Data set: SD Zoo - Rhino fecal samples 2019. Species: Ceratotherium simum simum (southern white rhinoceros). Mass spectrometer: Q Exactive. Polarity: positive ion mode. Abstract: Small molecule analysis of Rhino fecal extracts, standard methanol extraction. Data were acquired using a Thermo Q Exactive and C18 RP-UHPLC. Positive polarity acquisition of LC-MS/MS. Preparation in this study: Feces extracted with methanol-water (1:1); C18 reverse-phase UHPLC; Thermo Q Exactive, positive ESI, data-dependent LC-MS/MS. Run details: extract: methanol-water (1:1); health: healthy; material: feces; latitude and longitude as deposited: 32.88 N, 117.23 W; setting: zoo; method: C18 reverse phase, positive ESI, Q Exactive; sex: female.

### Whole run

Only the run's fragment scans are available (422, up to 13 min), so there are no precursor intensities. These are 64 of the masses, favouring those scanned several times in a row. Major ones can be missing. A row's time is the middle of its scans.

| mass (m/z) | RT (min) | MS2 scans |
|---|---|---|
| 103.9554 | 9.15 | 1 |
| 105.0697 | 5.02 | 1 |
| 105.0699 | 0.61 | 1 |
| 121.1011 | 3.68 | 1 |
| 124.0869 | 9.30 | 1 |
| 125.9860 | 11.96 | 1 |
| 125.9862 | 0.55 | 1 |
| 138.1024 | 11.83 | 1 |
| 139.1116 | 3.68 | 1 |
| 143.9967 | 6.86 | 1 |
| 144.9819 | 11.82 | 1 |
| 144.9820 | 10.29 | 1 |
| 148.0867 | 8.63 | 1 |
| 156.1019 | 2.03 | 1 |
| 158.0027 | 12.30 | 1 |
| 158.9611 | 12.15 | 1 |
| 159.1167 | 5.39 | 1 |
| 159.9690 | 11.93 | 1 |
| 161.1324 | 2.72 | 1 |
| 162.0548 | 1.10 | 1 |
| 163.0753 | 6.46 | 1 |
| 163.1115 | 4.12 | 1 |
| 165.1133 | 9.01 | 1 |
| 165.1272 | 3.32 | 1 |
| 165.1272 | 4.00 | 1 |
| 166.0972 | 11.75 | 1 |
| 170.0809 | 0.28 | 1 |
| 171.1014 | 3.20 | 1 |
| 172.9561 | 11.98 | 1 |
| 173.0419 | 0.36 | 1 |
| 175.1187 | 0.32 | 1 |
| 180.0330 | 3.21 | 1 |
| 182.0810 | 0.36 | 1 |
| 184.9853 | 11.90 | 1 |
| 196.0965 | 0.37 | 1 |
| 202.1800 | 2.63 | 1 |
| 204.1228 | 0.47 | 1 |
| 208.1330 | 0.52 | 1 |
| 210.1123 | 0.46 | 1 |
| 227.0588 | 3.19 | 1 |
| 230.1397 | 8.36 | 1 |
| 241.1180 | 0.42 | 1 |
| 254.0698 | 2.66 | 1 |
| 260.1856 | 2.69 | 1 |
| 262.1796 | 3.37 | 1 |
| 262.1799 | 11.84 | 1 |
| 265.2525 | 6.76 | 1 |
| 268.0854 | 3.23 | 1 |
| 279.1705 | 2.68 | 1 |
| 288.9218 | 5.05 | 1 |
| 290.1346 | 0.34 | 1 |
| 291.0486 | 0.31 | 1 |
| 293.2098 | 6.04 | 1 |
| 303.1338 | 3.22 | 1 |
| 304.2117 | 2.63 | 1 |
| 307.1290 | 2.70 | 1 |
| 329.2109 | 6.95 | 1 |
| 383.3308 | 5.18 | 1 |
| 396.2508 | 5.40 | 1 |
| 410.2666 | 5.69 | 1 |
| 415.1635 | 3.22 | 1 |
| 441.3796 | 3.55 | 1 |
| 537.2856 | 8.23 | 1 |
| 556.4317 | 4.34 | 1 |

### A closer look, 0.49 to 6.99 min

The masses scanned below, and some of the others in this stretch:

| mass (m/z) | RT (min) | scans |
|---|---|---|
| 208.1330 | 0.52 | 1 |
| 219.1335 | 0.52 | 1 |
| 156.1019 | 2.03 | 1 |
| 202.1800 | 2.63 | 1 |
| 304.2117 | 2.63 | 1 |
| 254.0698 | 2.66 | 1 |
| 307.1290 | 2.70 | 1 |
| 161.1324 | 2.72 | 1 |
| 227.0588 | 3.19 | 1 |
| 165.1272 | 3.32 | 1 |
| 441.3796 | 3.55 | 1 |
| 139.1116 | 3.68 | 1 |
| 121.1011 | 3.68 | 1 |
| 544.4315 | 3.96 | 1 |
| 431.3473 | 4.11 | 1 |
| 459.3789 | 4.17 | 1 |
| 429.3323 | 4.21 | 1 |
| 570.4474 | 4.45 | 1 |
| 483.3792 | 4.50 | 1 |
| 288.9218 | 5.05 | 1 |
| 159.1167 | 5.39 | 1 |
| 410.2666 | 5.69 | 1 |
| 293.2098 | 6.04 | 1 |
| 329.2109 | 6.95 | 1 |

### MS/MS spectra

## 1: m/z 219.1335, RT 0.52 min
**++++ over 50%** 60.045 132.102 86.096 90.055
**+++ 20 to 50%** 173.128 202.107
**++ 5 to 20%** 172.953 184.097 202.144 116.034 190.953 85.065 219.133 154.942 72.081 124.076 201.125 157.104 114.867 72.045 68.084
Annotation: [M+H]+ of C9H18N2O4. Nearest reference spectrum Serylleucine, CC(C)CC(NC(=O)C(N)CO)C(=O)O; the fit is partial, so an isomer is as likely.
Assigned peaks:
60.045 C2H6NO+ (loss of C7H13NO3)
72.081 C4H10N+ (loss of C5H9NO4)
86.096 C5H12N+ (loss of C4H7NO4)
90.055 C3H8NO2+ (loss of C6H11NO2)
132.102 C6H14NO2+ (loss of C3H5NO2)
173.128 C8H17N2O2+ (loss of CH2O2)
184.097 C9H14NO3+ (loss of H2O + NH3)
202.107 C9H16NO4+ (loss of NH3)
219.133 C9H19N2O4+ precursor

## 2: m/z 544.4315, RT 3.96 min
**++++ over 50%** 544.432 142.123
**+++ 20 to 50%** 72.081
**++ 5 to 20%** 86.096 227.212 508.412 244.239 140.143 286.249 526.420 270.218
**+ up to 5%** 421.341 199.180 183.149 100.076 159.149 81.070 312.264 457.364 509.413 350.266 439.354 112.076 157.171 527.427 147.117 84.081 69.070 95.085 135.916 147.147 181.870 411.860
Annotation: Ion C29H58N3O6+, likely [M+H]+ of C29H57N3O6; structure open.
Assigned peaks:
72.081 C4H10N+
81.070 C6H9+
86.096 C5H12N+
100.076 C5H10NO+
140.143 C9H18N+
142.123 C8H16NO+
159.149 C8H19N2O+
183.149 C10H19N2O+
199.180 C11H23N2O+
227.212 C13H27N2O+
244.239 C13H30N3O+
270.218 C14H28N3O2+
286.249 C15H32N3O2+
312.264 C17H34N3O2+
457.364 C25H49N2O5+ (loss of C4H9NO)
508.412 C29H54N3O4+ (loss of 2 H2O)
526.420 C29H56N3O5+ (loss of H2O)
544.432 C29H58N3O6+ precursor

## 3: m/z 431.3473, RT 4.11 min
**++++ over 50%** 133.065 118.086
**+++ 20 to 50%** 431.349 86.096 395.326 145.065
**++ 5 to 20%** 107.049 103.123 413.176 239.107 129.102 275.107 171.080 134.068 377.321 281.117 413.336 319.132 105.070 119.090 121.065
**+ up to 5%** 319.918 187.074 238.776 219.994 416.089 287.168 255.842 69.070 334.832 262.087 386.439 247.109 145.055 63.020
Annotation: Formula C23H46N2O5 ([M+H]+), rings plus double bonds: 2. No structure assigned.
Assigned peaks:
69.070 C5H9+
86.096 C5H12N+
103.123 C5H15N2+
105.070 C8H9+
107.049 C7H7O+
118.086 C5H12NO2+
121.065 C8H9O+
129.102 C6H13N2O+
133.065 C9H9O+
145.065 C10H9O+
171.080 C12H11O+
187.074 C12H11O2+
395.326 C23H43N2O3+ (loss of 2 H2O)
413.336 C23H45N2O4+ (loss of H2O)
431.349 C23H47N2O5+ precursor

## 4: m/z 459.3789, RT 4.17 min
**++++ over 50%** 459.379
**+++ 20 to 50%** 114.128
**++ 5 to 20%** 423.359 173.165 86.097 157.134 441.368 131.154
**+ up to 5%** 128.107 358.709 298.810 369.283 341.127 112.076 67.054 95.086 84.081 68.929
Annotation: Ion formula probably C25H51N2O5+.
Assigned peaks:
67.054 C5H7+
84.081 C5H10N+
86.097 C5H12N+
95.086 C7H11+
112.076 C6H10NO+
114.128 C7H16N+
128.107 C7H14NO+
131.154 C7H19N2+
157.134 C8H17N2O+
173.165 C9H21N2O+
423.359 C25H47N2O3+ (loss of 2 H2O)
441.368 C25H49N2O4+ (loss of H2O)
459.379 C25H51N2O5+ precursor

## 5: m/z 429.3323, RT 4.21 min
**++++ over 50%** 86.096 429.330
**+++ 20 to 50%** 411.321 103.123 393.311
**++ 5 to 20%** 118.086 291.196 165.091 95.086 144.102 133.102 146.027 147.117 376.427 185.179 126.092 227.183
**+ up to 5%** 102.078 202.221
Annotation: Ion formula probably C23H45N2O5+.
Possible structures for C23H44N2O5 [M+H]+ (probability):
NCCCCCNC(=O)CCCCCCCC(O)C(O)CC=CCCCCC(=O)O (in silico) 7%
CCNCC(O)(CCCCCCCC(CC=O)CC1CCC(O)C(C)N1)CC(=O)O 4%
not listed 89%
Assigned peaks:
86.096 C5H12N+
95.086 C7H11+
103.123 C5H15N2+
118.086 C5H12NO2+
126.092 C7H12NO+
133.102 C10H13+
144.102 C7H14NO2+
147.117 C11H15+
165.091 C10H13O2+
393.311 C23H41N2O3+ (loss of 2 H2O)
411.321 C23H43N2O4+ (loss of H2O)
429.330 C23H45N2O5+ precursor

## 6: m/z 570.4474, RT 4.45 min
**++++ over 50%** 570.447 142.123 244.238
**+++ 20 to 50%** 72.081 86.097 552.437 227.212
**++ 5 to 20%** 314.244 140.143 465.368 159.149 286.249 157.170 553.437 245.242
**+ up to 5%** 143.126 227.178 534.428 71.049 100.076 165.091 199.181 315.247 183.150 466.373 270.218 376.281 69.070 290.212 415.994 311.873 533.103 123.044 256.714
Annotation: Ion C31H60N3O6+, likely [M+H]+ of C31H59N3O6; structure open.
Assigned peaks:
71.049 C4H7O+
72.081 C4H10N+
86.097 C5H12N+
140.143 C9H18N+
142.123 C8H16NO+
157.170 C9H21N2+
159.149 C8H19N2O+
227.212 C13H27N2O+
244.238 C13H30N3O+
286.249 C15H32N3O2+
314.244 C16H32N3O3+
465.368 C27H49N2O4+ (loss of C4H11NO2)
552.437 C31H58N3O5+ (loss of H2O)
570.447 C31H60N3O6+ precursor

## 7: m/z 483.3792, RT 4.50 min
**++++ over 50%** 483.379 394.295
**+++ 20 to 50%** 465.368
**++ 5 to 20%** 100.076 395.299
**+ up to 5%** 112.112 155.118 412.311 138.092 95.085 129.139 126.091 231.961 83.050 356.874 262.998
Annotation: Ion formula probably C27H51N2O5+.
Assigned peaks:
95.085 C7H11+
100.076 C5H10NO+
112.112 C7H14N+
126.091 C7H12NO+
129.139 C7H17N2+
138.092 C8H12NO+
155.118 C8H15N2O+
394.295 C23H40NO4+ (loss of C4H11NO)
465.368 C27H49N2O4+ (loss of H2O)
483.379 C27H51N2O5+ precursor

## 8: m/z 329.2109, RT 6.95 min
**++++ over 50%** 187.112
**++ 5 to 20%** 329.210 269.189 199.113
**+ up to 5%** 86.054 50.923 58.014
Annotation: Ion C21H29O3+, likely [M+H]+ of C21H28O3; structure open.
Possible structures for C21H28O3 [M+H]+ (probability):
methyl 7-oxodehydroabietate, COC(=O)C1(C)CCCC2(C)c3ccc(C(C)C)cc3C(=O)CC12 49%
COC(=O)C1(C)CCCC2(C)c3cc(O)c(C(C)C)cc3C=CC12 14%
C=C(C)c1cc(O)cc2c1CCC1C(C)(C(=O)OC)CCCC21C 6%
not listed 31%
Assigned peaks:
187.112 C13H15O+ (loss of C8H14O2)
329.210 C21H29O3+ precursor

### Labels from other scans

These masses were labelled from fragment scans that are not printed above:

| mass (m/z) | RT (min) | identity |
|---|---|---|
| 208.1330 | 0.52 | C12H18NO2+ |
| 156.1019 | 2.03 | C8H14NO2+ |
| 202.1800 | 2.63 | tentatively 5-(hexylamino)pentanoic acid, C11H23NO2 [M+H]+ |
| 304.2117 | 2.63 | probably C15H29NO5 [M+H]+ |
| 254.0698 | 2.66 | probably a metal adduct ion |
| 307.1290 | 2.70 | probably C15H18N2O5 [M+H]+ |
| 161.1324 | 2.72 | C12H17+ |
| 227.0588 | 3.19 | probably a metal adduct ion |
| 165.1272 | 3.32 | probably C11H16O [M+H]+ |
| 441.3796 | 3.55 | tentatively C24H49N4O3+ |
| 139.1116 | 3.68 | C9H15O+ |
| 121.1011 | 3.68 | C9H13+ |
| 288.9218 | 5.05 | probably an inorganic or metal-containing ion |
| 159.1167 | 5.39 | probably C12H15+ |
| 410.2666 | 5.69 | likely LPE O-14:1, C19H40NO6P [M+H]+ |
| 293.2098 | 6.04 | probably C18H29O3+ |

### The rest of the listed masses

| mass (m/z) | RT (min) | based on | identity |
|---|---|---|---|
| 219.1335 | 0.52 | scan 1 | tentatively Serylleucine or an isomer, C9H18N2O4 [M+H]+ |
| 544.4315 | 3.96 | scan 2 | probably C29H57N3O6 [M+H]+ |
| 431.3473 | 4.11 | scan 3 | probably C23H46N2O5 [M+H]+ |
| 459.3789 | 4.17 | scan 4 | tentatively C25H51N2O5+ |
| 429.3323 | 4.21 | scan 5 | tentatively C23H45N2O5+ |
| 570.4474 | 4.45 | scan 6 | probably C31H59N3O6 [M+H]+ |
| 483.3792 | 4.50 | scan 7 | tentatively C27H51N2O5+ |
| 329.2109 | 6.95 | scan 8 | probably C21H28O3 [M+H]+ |